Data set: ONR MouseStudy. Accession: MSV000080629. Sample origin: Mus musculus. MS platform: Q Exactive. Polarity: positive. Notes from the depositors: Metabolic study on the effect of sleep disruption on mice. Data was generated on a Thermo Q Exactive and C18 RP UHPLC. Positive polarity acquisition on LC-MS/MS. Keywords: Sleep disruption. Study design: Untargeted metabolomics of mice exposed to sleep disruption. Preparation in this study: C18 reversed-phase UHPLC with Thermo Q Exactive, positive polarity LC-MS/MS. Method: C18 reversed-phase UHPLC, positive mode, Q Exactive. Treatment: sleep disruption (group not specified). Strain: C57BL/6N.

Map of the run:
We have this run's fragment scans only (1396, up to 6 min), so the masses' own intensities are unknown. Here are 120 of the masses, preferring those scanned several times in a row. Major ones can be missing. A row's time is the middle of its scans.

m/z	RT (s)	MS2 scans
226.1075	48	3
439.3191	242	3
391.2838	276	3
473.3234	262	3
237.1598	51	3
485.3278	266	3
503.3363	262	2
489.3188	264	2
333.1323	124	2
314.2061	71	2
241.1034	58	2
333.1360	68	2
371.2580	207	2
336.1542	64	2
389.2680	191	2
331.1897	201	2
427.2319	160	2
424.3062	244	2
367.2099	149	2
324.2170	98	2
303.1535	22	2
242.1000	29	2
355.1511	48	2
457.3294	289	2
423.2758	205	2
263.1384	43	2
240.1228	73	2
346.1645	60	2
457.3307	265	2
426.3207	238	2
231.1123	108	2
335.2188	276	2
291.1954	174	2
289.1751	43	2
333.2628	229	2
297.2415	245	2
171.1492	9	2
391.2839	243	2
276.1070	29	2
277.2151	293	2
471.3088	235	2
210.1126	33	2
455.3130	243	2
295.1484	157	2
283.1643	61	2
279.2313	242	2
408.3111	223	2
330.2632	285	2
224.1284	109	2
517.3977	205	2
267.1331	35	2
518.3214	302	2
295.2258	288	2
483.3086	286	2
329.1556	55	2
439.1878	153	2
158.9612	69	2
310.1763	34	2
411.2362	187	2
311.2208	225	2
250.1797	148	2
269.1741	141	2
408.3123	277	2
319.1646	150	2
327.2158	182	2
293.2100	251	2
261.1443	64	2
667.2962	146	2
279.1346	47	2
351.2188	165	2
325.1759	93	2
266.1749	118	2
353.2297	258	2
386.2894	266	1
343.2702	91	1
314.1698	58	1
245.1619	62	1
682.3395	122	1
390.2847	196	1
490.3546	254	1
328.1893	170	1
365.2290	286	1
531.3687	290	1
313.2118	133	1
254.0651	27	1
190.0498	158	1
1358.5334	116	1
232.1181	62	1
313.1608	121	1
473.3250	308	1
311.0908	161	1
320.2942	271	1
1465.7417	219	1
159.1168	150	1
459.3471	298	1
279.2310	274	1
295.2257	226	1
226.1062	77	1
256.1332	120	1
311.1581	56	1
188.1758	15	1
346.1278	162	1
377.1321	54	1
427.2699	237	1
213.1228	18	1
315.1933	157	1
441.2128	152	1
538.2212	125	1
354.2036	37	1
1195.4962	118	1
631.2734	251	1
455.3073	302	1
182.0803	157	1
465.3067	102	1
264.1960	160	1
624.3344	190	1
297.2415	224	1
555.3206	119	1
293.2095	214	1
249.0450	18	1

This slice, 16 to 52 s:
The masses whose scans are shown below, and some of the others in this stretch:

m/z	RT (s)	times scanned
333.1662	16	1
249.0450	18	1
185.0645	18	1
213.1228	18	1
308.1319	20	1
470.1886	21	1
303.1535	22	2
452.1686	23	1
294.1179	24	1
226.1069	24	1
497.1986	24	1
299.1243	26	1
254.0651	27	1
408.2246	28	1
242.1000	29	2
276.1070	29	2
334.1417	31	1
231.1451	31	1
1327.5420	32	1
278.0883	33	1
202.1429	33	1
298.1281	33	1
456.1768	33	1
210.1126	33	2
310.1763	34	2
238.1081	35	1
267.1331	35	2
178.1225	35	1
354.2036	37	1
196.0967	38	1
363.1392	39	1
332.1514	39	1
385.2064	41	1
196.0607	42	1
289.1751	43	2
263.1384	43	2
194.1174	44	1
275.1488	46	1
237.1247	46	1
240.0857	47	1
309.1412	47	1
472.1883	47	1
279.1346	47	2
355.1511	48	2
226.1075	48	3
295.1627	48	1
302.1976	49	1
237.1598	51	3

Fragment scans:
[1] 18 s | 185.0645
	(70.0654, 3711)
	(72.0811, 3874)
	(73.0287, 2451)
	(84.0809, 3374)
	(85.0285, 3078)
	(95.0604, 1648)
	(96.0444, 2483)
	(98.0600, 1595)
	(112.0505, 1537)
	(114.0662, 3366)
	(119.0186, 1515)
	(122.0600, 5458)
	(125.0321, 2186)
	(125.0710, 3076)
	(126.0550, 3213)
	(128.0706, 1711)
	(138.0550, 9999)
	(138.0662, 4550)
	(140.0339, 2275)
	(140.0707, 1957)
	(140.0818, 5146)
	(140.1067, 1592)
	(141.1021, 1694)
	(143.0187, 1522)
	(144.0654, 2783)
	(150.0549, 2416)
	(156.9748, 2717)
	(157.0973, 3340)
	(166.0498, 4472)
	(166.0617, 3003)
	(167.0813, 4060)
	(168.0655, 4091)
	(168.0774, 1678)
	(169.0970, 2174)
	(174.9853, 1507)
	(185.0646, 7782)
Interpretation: Precursor loses C3H6 to 143.0187. Low-mass fragments fit 85.0285 C4H5O2+, 73.0287 C3H5O2+.

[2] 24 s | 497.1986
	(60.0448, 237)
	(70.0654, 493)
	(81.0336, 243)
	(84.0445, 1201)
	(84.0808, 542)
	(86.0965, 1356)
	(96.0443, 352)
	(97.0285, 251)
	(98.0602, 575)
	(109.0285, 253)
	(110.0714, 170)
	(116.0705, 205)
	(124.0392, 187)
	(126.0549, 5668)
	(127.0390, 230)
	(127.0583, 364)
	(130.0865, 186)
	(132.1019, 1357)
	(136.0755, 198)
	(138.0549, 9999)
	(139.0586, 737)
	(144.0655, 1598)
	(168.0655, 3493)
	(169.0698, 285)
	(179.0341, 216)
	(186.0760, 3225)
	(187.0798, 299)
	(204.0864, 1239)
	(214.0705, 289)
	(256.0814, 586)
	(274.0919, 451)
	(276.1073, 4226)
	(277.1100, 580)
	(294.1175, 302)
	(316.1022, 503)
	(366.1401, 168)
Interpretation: Likely (NAG)(NAM)-None, CC(=O)NC1C(OC2C(CO)OC(O)C(NC(C)=O)C2OC(C)C(=O)O)OC(CO)C(O)C1O or a close isomer (C19H32N2O13, [M+H]+). Likely class: Organooxygen compounds.
Chance of each structure for C19H32N2O13 [M+H]+: (NAG)(NAM)-None, CC(=O)NC1C(OC2C(CO)OC(O)C(NC(C)=O)C2OC(C)C(=O)O)OC(CO)C(O)C1O, p=0.23 | beta-MurNAc-(1->4)-GlcpNAc, CC(=O)NC1C(O)OC(CO)C(OC2OC(CO)C(O)C(OC(C)C(=O)O)C2NC(C)=O)C1O, p=0.15 | none of these, p=0.62
Assigned peaks: 316.1022 = C13H18NO8+ | 276.1073 = C11H18NO7+ | 274.0919 = C11H16NO7+ | 256.0814 = C11H14NO6+ | 204.0864 = C8H14NO5+ | 186.0760 = C8H12NO4+ | 168.0655 = C8H10NO3+ | 144.0655 = C6H10NO3+ | 138.0549 = C7H8NO2+ | 132.1019 = C6H14NO2+ | 126.0549 = C6H8NO2+ | 98.0602 = C5H8NO+ | 86.0965 = C5H12N+ | 84.0808 = C5H10N+ | 84.0445 = C4H6NO+ | 70.0654 = C4H8N+

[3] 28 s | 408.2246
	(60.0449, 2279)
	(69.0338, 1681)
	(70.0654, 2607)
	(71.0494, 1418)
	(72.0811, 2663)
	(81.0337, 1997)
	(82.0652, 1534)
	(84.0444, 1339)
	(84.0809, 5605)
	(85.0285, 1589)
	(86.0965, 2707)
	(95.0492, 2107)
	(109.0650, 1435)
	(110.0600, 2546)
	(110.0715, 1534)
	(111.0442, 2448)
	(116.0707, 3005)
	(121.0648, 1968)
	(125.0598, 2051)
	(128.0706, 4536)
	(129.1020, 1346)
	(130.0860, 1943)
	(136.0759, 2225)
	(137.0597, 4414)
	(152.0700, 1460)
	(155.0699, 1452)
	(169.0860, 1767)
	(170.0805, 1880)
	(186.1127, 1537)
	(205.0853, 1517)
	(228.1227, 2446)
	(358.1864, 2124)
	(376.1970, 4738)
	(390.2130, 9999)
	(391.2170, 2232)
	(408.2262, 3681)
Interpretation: Precursor loses H2O to 390.2130, CH4O to 376.1970. Candidate ion formulas, none certain: C18H34NO9+, score 0.57. If C18H34NO9+: fragments: 390.2130 C18H32NO8+, 376.1970 C17H30NO8+, 358.1864 C17H28NO7+, 228.1227 C11H18NO4+, 205.0853 C12H13O3+, 186.1127 C9H16NO3+, 170.0805 C8H12NO3+, 169.0860 C9H13O3+, 155.0699 C8H11O3+, 152.0700 C8H10NO2+, 137.0597 C8H9O2+, 136.0759 C8H10NO+, 130.0860 C6H12NO2+, 128.0706 C6H10NO2+, 125.0598 C7H9O2+, 121.0648 C8H9O+, 116.0707 C5H10NO2+, 111.0442 C6H7O2+, 110.0600 C6H8NO+, 109.0650 C7H9O+, 95.0492 C6H7O+, 86.0965 C5H12N+, 85.0285 C4H5O2+, 84.0809 C5H10N+, 84.0444 C4H6NO+, 82.0652 C5H8N+, 81.0337 C5H5O+, 72.0811 C4H10N+, 71.0494 C4H7O+, 70.0654 C4H8N+, 69.0338 C4H5O+, 60.0449 C2H6NO+.

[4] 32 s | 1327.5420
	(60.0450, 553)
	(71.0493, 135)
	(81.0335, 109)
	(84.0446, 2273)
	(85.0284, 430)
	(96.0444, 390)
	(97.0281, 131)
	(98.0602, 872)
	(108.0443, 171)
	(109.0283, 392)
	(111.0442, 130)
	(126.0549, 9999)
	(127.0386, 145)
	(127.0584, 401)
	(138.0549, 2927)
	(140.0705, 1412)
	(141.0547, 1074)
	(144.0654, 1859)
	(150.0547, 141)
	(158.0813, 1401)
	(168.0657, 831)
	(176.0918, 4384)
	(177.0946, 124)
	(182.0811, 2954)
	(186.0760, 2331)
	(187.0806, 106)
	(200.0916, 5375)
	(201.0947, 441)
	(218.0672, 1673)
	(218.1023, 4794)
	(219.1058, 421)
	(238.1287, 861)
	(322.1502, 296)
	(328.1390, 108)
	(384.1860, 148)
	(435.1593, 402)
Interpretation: Low-mass fragments fit 144.0654 C6H10NO3+, 84.0446 C4H6NO+, 60.0450 C2H6NO+. Often a marker: 84.0446 (glutamate or glutamine fragment); isomers are possible.

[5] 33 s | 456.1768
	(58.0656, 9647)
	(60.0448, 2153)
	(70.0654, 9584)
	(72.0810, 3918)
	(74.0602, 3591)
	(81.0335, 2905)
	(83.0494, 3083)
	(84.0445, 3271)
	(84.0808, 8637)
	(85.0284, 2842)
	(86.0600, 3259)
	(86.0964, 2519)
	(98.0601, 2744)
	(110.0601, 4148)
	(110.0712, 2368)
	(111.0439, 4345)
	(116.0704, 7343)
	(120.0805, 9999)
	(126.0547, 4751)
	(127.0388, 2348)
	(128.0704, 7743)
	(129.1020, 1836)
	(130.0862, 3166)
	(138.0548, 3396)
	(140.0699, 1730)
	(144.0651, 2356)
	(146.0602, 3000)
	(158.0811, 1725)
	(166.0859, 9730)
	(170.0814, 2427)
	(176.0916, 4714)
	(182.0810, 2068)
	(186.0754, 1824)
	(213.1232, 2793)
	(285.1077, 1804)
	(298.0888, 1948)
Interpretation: Ion C23H26N3O7+, likely [M+H]+ of C23H25N3O7; structure open.
Chance of each structure for C23H25N3O7 [M+H]+: CCOC(=O)c1cccc(NC(=O)NC2COC3C(OC(=O)Nc4ccccc4)COC23)c1, p=0.39 | CNCC1Oc2ncc(C=Cc3ccccc3)cc2C(=O)N(C(CO)C(=O)O)CC1C(=O)O (in silico), p=0.05 | none of these, p=0.56
Assigned peaks: 285.1077 = C12H17N2O6+ | 213.1232 = C10H17N2O3+ | 186.0754 = C8H12NO4+ | 182.0810 = C9H12NO3+ | 176.0916 = C7H14NO4+ | 170.0814 = C8H12NO3+ | 166.0859 = C9H12NO2+ | 158.0811 = C7H12NO3+ | 146.0602 = C9H8NO+ | 144.0651 = C6H10NO3+ | 140.0699 = C7H10NO2+ | 138.0548 = C7H8NO2+ | 130.0862 = C6H12NO2+ | 129.1020 = C6H13N2O+ | 128.0704 = C6H10NO2+ | 127.0388 = C6H7O3+ | 126.0547 = C6H8NO2+ | 120.0805 = C8H10N+ | 116.0704 = C5H10NO2+ | 111.0439 = C6H7O2+ | 110.0712 = C5H8N3+ | 110.0601 = C6H8NO+ | 98.0601 = C5H8NO+ | 86.0964 = C5H12N+ | 86.0600 = C4H8NO+ | 85.0284 = C4H5O2+ | 84.0808 = C5H10N+ | 84.0445 = C4H6NO+ | 83.0494 = C5H7O+ | 81.0335 = C5H5O+ | 74.0602 = C3H8NO+ | 72.0810 = C4H10N+ | 70.0654 = C4H8N+ | 60.0448 = C2H6NO+ | 58.0656 = C3H8N+

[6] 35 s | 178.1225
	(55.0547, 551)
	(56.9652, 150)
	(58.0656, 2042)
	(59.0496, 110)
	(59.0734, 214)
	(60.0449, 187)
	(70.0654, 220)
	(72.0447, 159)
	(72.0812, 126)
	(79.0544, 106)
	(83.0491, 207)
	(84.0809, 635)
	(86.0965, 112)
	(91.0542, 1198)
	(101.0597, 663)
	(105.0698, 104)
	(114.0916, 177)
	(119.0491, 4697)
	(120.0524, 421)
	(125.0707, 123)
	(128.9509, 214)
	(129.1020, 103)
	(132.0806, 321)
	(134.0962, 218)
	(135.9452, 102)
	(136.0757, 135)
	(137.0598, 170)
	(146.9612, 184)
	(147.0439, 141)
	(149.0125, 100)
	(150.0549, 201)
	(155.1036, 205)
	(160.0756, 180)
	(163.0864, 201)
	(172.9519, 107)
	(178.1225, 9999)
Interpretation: Composition C11H16NO+; not identified further.
Chance of each structure for C11H16NO [M]+: (3-formylphenyl)methyl-trimethylazanium, C[N+](C)(C)Cc1cccc(C=O)c1, p=0.33 | (2-formylphenyl)methyl-trimethylazanium, C[N+](C)(C)Cc1ccccc1C=O, p=0.27 | trimethyl(phenacyl)azanium, C[N+](C)(C)CC(=O)c1ccccc1, p=0.16 | (4-formylphenyl)methyl-trimethylazanium, C[N+](C)(C)Cc1ccc(C=O)cc1, p=0.04 | none of these, p=0.20
Assigned peaks: 178.1225 = C11H16NO+ (precursor) | 134.0962 = C9H12N+ | 132.0806 = C9H10N+ | 119.0491 = C8H7O+ | 91.0542 = C7H7+ | 84.0809 = C5H10N+ | 83.0491 = C5H7O+ | 70.0654 = C4H8N+ | 58.0656 = C3H8N+ | 55.0547 = C4H7+

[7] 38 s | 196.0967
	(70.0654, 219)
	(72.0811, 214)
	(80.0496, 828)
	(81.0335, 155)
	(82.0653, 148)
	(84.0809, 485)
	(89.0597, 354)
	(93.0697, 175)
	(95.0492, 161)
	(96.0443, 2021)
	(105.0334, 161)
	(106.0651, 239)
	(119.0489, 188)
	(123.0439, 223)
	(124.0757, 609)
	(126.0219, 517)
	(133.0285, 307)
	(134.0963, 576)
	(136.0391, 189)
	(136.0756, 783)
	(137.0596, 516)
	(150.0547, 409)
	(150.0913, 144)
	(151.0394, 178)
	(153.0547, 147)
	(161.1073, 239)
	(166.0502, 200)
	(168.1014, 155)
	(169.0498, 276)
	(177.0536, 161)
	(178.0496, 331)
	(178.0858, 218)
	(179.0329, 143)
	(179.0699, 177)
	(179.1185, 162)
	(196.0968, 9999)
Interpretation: Composition C10H14NO3+; not identified further.
Assigned peaks: 196.0968 = C10H14NO3+ (precursor) | 179.0699 = C10H11O3+ | 178.0858 = C10H12NO2+ | 168.1014 = C9H14NO2+ | 166.0502 = C8H8NO3+ | 153.0547 = C8H9O3+ | 151.0394 = C8H7O3+ | 150.0913 = C9H12NO+ | 150.0547 = C8H8NO2+ | 137.0596 = C8H9O2+ | 136.0756 = C8H10NO+ | 136.0391 = C7H6NO2+ | 134.0963 = C9H12N+ | 133.0285 = C8H5O2+ | 124.0757 = C7H10NO+ | 123.0439 = C7H7O2+ | 119.0489 = C8H7O+ | 106.0651 = C7H8N+ | 105.0334 = C7H5O+ | 96.0443 = C5H6NO+ | 95.0492 = C6H7O+ | 93.0697 = C7H9+ | 89.0597 = C4H9O2+ | 84.0809 = C5H10N+ | 82.0653 = C5H8N+ | 81.0335 = C5H5O+ | 80.0496 = C5H6N+ | 72.0811 = C4H10N+ | 70.0654 = C4H8N+

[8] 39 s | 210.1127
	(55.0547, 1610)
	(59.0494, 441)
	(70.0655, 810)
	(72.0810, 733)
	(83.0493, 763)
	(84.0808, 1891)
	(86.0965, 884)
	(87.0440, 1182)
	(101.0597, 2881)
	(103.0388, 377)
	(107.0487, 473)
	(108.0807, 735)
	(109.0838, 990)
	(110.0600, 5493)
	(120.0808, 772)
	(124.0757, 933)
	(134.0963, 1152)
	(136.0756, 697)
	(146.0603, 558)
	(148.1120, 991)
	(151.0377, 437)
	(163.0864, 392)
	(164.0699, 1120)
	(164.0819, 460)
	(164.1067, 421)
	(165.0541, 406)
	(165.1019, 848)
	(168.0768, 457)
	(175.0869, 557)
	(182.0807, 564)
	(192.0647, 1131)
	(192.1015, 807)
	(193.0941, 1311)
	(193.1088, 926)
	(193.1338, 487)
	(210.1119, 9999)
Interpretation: Composition C11H16NO3+; not identified further.
Assigned peaks: 210.1119 = C11H16NO3+ (precursor) | 193.1088 = C11H15NO2+• | 192.1015 = C11H14NO2+ | 182.0807 = C9H12NO3+ | 165.0541 = C9H9O3+ | 164.1067 = C10H14NO+ | 164.0699 = C9H10NO2+ | 148.1120 = C10H14N+ | 146.0603 = C9H8NO+ | 136.0756 = C8H10NO+ | 134.0963 = C9H12N+ | 124.0757 = C7H10NO+ | 120.0808 = C8H10N+ | 110.0600 = C6H8NO+ | 108.0807 = C7H10N+ | 107.0487 = C7H7O+ | 103.0388 = C4H7O3+ | 101.0597 = C5H9O2+ | 87.0440 = C4H7O2+ | 86.0965 = C5H12N+ | 84.0808 = C5H10N+ | 83.0493 = C5H7O+ | 72.0810 = C4H10N+ | 70.0655 = C4H8N+ | 59.0494 = C3H7O+ | 55.0547 = C4H7+

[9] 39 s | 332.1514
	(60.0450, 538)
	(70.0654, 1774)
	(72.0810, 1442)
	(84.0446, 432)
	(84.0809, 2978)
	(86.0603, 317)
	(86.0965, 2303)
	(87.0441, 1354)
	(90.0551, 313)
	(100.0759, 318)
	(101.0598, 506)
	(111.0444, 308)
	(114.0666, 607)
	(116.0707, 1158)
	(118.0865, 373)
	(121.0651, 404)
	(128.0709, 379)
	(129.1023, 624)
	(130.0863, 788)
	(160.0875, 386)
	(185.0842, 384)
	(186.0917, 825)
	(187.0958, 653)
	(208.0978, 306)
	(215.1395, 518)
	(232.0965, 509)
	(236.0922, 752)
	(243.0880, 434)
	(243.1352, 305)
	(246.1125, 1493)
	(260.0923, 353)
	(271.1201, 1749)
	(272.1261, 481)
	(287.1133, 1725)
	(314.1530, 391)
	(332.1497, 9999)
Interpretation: Low-mass fragments fit 118.0865 C5H12NO2+, 116.0707 C5H10NO2+, 90.0551 C3H8NO2+, 87.0441 C4H7O2+, 86.0965 C5H12N+, 86.0603 C4H8NO+, 84.0809 C5H10N+, 84.0446 C4H6NO+, 72.0810 C4H10N+, 70.0654 C4H8N+, 60.0450 C2H6NO+. Often a marker: 86.0965 (leucine or isoleucine immonium), 84.0809 (lysine or pipecolate immonium), 70.0654 (proline immonium); isomers are possible.

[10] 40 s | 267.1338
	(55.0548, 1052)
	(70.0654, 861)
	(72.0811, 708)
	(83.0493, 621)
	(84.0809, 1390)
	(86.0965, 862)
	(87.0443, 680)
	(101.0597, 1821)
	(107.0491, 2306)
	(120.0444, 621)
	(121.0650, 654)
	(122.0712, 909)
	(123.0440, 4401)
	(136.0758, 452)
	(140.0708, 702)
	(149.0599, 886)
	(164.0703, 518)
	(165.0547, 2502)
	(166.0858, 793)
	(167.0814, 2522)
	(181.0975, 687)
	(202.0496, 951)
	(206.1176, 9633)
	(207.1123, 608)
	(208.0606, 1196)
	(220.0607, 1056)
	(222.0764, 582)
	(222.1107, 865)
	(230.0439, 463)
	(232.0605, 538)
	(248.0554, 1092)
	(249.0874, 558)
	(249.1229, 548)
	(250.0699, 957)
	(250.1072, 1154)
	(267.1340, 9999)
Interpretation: Ion C13H19N2O4+, likely [M+H]+ of C13H18N2O4; structure open.
Chance of each structure for C13H18N2O4 [M+H]+: 2-(4-aminobutanoylamino)-3-(4-hydroxyphenyl)propanoic acid, NCCCC(=O)NC(Cc1ccc(O)cc1)C(=O)O, p=0.39 | CC(CC(N)=O)NC(Cc1ccc(O)cc1)C(=O)O, p=0.12 | none of these, p=0.49
Assigned peaks: 267.1340 = C13H19N2O4+ (precursor) | 250.1072 = C13H16NO4+ | 249.1229 = C13H17N2O3+ | 222.0764 = C11H12NO4+ | 208.0606 = C10H10NO4+ | 207.1123 = C11H15N2O2+ | 206.1176 = C12H16NO2+ | 181.0975 = C9H13N2O2+ | 167.0814 = C8H11N2O2+ | 166.0858 = C9H12NO2+ | 165.0547 = C9H9O3+ | 164.0703 = C9H10NO2+ | 149.0599 = C9H9O2+ | 140.0708 = C7H10NO2+ | 136.0758 = C8H10NO+ | 123.0440 = C7H7O2+ | 121.0650 = C8H9O+ | 120.0444 = C7H6NO+ | 107.0491 = C7H7O+ | 101.0597 = C5H9O2+ | 87.0443 = C4H7O2+ | 86.0965 = C5H12N+ | 84.0809 = C5H10N+ | 83.0493 = C5H7O+ | 72.0811 = C4H10N+ | 70.0654 = C4H8N+ | 55.0548 = C4H7+

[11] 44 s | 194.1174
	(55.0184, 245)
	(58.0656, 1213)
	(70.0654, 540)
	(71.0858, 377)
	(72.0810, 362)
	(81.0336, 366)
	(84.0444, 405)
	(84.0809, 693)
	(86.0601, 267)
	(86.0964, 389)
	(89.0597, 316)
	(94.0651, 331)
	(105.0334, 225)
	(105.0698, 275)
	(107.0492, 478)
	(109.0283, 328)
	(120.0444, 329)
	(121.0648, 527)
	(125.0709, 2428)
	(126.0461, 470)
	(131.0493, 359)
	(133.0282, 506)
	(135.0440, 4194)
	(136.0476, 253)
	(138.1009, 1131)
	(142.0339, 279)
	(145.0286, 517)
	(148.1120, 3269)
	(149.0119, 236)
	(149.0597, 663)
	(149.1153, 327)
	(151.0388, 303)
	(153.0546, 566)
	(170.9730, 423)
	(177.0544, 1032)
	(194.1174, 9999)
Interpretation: Ion C11H16NO2+, likely [M+H]+ of C11H15NO2; structure open.
Chance of each structure for C11H15NO2 [M+H]+: 2-phenyl-2-(propylamino)acetic acid, CCCNC(C(=O)O)c1ccccc1, p=0.45 | none of these, p=0.55
Assigned peaks: 194.1174 = C11H16NO2+ (precursor) | 149.0597 = C9H9O2+ | 148.1120 = C10H14N+ | 135.0440 = C8H7O2+ | 131.0493 = C9H7O+ | 126.0461 = C10H6+• | 121.0648 = C8H9O+ | 120.0444 = C7H6NO+ | 109.0283 = C6H5O2+ | 107.0492 = C7H7O+ | 105.0698 = C8H9+ | 105.0334 = C7H5O+ | 94.0651 = C6H8N+ | 86.0964 = C5H12N+ | 86.0601 = C4H8NO+ | 84.0809 = C5H10N+ | 84.0444 = C4H6NO+ | 81.0336 = C5H5O+ | 72.0810 = C4H10N+ | 71.0858 = C5H11+ | 70.0654 = C4H8N+ | 58.0656 = C3H8N+ | 55.0184 = C3H3O+

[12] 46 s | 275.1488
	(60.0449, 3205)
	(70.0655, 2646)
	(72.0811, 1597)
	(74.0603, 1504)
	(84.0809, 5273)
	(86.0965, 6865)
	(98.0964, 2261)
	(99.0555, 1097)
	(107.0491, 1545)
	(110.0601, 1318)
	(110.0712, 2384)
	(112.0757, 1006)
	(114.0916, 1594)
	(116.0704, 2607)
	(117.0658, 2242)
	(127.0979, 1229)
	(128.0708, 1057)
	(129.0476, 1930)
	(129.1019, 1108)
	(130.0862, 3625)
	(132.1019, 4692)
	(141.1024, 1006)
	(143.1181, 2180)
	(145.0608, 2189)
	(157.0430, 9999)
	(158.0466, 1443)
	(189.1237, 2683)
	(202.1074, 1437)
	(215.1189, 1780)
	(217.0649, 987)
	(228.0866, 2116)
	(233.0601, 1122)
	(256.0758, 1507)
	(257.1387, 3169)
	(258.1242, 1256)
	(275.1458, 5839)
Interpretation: Precursor loses H2O to 257.1387. Low-mass fragments fit 116.0704 C5H10NO2+, 99.0555 C4H7N2O+, 98.0964 C6H12N+, 86.0965 C5H12N+, 84.0809 C5H10N+, 74.0603 C3H8NO+, 72.0811 C4H10N+, 70.0655 C4H8N+, 60.0449 C2H6NO+. Often a marker: 86.0965 (leucine or isoleucine immonium), 84.0809 (lysine or pipecolate immonium), 70.0655 (proline immonium); isomers are possible.

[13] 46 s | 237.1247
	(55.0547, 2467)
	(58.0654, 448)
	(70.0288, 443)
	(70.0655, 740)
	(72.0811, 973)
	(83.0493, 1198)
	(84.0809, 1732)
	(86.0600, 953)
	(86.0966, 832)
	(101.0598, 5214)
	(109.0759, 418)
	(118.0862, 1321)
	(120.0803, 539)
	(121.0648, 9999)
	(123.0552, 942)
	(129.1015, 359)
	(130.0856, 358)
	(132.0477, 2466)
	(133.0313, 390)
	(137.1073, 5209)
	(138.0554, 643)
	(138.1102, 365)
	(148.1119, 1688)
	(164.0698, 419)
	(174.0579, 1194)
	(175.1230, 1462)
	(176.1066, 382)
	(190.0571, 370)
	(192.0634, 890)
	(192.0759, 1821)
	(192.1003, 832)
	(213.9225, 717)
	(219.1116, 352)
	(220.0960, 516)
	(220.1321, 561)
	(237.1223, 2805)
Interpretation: Ion C12H17N2O3+, likely [M+H]+ of C12H16N2O3; structure open.
Assigned peaks: 237.1223 = C12H17N2O3+ (precursor) | 220.0960 = C12H14NO3+ | 175.1230 = C11H15N2+ | 164.0698 = C9H10NO2+ | 148.1119 = C10H14N+ | 138.0554 = C7H8NO2+ | 137.1073 = C8H13N2+ | 123.0552 = C6H7N2O+ | 121.0648 = C8H9O+ | 120.0803 = C8H10N+ | 118.0862 = C5H12NO2+ | 109.0759 = C6H9N2+ | 101.0598 = C5H9O2+ | 86.0966 = C5H12N+ | 86.0600 = C4H8NO+ | 84.0809 = C5H10N+ | 83.0493 = C5H7O+ | 72.0811 = C4H10N+ | 70.0655 = C4H8N+ | 70.0288 = C3H4NO+ | 58.0654 = C3H8N+ | 55.0547 = C4H7+

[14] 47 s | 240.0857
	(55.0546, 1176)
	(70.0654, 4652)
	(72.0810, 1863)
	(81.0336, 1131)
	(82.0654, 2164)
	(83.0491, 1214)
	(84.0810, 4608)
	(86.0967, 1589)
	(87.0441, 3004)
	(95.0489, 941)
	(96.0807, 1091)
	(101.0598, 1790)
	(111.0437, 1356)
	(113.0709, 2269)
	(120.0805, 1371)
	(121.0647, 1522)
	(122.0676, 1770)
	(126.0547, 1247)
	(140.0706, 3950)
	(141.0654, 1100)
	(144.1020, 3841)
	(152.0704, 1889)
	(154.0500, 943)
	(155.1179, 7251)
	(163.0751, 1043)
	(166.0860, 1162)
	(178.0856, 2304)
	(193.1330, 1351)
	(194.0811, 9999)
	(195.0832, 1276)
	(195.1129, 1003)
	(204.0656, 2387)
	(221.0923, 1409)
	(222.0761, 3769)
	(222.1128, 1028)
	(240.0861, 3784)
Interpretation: Best ion formula, uncertain: C11H14NO5+.
Assigned peaks: 240.0861 = C11H14NO5+ (precursor) | 222.0761 = C11H12NO4+ | 204.0656 = C11H10NO3+ | 194.0811 = C10H12NO3+ | 178.0856 = C10H12NO2+ | 166.0860 = C9H12NO2+ | 163.0751 = C10H11O2+ | 154.0500 = C7H8NO3+ | 152.0704 = C8H10NO2+ | 140.0706 = C7H10NO2+ | 126.0547 = C6H8NO2+ | 121.0647 = C8H9O+ | 120.0805 = C8H10N+ | 111.0437 = C6H7O2+ | 101.0598 = C5H9O2+ | 96.0807 = C6H10N+ | 95.0489 = C6H7O+ | 87.0441 = C4H7O2+ | 84.0810 = C5H10N+ | 83.0491 = C5H7O+ | 82.0654 = C5H8N+ | 81.0336 = C5H5O+ | 72.0810 = C4H10N+ | 70.0654 = C4H8N+ | 55.0546 = C4H7+

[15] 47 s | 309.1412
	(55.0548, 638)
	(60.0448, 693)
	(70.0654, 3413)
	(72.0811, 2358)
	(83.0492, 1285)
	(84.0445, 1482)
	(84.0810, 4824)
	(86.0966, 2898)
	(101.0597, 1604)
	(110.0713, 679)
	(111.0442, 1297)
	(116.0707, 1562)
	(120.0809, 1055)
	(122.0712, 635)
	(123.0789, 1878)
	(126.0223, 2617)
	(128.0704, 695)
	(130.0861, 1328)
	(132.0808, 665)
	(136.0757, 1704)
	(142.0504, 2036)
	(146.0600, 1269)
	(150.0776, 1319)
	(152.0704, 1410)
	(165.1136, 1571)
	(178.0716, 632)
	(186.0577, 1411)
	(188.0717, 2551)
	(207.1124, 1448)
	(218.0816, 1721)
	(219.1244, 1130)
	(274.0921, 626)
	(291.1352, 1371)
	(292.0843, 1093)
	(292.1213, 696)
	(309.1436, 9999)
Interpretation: Best ion formula, uncertain: C13H22N2NaO5+. This ion alone may not settle the call.
Assigned peaks: 309.1436 = C13H22N2NaO5+ (precursor) | 218.0816 = C12H12NO3+ | 207.1124 = C11H15N2O2+ | 188.0717 = C11H10NO2+ | 178.0716 = C6H12NO5+ | 165.1136 = C10H15NO+• | 152.0704 = C8H10NO2+ | 150.0776 = C8H10N2O+• | 146.0600 = C9H8NO+ | 142.0504 = C6H8NO3+ | 136.0757 = C8H10NO+ | 132.0808 = C9H10N+ | 130.0861 = C6H12NO2+ | 128.0704 = C6H10NO2+ | 123.0789 = C6H12NaO+ | 120.0809 = C8H10N+ | 116.0707 = C5H10NO2+ | 111.0442 = C6H7O2+ | 101.0597 = C5H9O2+ | 86.0966 = C5H12N+ | 84.0810 = C5H10N+ | 84.0445 = C4H6NO+ | 83.0492 = C5H7O+ | 72.0811 = C4H10N+ | 70.0654 = C4H8N+ | 60.0448 = C2H6NO+ | 55.0548 = C4H7+

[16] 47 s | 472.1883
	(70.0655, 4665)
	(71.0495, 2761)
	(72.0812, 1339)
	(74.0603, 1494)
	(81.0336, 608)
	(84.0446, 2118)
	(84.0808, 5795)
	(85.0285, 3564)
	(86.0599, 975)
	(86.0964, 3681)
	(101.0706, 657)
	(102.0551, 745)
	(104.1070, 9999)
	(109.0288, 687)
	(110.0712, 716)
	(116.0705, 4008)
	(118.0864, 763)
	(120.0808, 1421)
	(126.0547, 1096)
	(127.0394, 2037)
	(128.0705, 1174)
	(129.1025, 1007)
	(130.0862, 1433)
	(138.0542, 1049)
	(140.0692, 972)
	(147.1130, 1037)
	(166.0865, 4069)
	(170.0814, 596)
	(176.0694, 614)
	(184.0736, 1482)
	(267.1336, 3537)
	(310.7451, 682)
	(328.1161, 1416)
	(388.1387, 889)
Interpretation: Low-mass fragments fit 127.0394 C6H7O3+, 120.0808 C8H10N+, 118.0864 C5H12NO2+, 116.0705 C5H10NO2+, 109.0288 C6H5O2+, 104.1070 C5H14NO+, 102.0551 C4H8NO2+, 101.0706 C4H9N2O+, 86.0964 C5H12N+, 86.0599 C4H8NO+, 85.0285 C4H5O2+, 84.0808 C5H10N+, 84.0446 C4H6NO+, 74.0603 C3H8NO+, 72.0812 C4H10N+, 70.0655 C4H8N+. Often a marker: 104.1070 (choline), 84.0808 (lysine or pipecolate immonium), 84.0446 (glutamate or glutamine fragment); isomers are possible. Candidate ion formulas, none certain: C25H31NO6P+, score 0.12.

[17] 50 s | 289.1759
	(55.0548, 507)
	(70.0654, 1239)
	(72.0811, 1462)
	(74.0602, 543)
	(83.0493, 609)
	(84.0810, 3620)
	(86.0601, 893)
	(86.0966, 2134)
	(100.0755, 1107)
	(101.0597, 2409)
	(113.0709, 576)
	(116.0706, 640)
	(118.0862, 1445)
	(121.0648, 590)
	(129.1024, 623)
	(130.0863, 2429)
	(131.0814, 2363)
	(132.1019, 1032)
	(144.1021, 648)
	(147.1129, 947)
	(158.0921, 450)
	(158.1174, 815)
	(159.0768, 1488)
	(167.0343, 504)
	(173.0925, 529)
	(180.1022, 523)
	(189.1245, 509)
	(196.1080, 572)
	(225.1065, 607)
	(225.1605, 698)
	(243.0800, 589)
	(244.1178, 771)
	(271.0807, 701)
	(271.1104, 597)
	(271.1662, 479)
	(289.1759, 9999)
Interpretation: Ion C13H25N2O5+, likely [M+H]+ of C13H24N2O5; structure open. Likely class: Carboxylic acids and derivatives.
Assigned peaks: 289.1759 = C13H25N2O5+ (precursor) | 271.1662 = C13H23N2O4+ | 244.1178 = C11H18NO5+ | 225.1605 = C12H21N2O2+ | 196.1080 = C11H16O3+• | 189.1245 = C8H17N2O3+ | 180.1022 = C10H14NO2+ | 173.0925 = C7H13N2O3+ | 159.0768 = C6H11N2O3+ | 158.1174 = C8H16NO2+ | 147.1129 = C6H15N2O2+ | 144.1021 = C7H14NO2+ | 132.1019 = C6H14NO2+ | 131.0814 = C5H11N2O2+ | 130.0863 = C6H12NO2+ | 129.1024 = C6H13N2O+ | 121.0648 = C8H9O+ | 118.0862 = C5H12NO2+ | 116.0706 = C5H10NO2+ | 113.0709 = C5H9N2O+ | 101.0597 = C5H9O2+ | 100.0755 = C5H10NO+ | 86.0966 = C5H12N+ | 86.0601 = C4H8NO+ | 84.0810 = C5H10N+ | 83.0493 = C5H7O+ | 74.0602 = C3H8NO+ | 72.0811 = C4H10N+ | 70.0654 = C4H8N+ | 55.0548 = C4H7+

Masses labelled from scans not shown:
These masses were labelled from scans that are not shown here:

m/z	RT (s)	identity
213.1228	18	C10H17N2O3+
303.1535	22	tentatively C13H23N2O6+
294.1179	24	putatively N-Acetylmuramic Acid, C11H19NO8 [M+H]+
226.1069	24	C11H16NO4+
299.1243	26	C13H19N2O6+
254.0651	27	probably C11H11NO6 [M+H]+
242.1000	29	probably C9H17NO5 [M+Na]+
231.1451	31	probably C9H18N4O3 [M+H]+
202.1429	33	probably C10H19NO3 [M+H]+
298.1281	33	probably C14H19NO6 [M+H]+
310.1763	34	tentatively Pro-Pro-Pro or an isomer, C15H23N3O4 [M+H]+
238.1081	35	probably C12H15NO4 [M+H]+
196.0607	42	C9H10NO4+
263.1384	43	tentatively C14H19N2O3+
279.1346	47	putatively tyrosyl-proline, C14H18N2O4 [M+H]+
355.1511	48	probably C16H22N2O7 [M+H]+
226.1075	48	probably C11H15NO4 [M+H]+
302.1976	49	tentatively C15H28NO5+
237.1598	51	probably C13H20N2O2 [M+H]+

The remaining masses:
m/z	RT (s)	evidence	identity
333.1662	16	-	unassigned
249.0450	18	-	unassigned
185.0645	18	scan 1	unassigned
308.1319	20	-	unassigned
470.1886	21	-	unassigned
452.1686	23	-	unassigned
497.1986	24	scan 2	likely (NAG)(NAM)-None or an isomer, C19H32N2O13 [M+H]+
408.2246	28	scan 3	unassigned
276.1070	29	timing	probably [M+H-H2O]+ of the molecule that gives 294.1179 (putatively N-Acetylmuramic Acid)
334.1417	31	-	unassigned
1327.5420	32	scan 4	unassigned
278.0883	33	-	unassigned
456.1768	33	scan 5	probably C23H25N3O7 [M+H]+
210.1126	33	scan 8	C11H16NO3+
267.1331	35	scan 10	probably C13H18N2O4 [M+H]+
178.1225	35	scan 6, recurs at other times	C11H16NO+ (perhaps background, or a peak's tail)
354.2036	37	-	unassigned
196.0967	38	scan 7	C10H14NO3+
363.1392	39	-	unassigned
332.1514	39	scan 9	unassigned
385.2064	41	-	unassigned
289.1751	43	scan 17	probably C13H24N2O5 [M+H]+
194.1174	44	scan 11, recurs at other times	probably C11H15NO2 [M+H]+ (perhaps background, or a peak's tail)
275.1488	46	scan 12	unassigned
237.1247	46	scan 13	probably C12H16N2O3 [M+H]+
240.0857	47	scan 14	tentatively C11H14NO5+
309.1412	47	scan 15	tentatively C13H22N2NaO5+
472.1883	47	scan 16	unassigned
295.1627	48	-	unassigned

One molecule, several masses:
- At 24 s, 2 masses probably come from one molecule, putatively N-Acetylmuramic Acid (C11H19NO8): 294.1179 [M+H]+ and 276.1070 [M+H-H2O]+.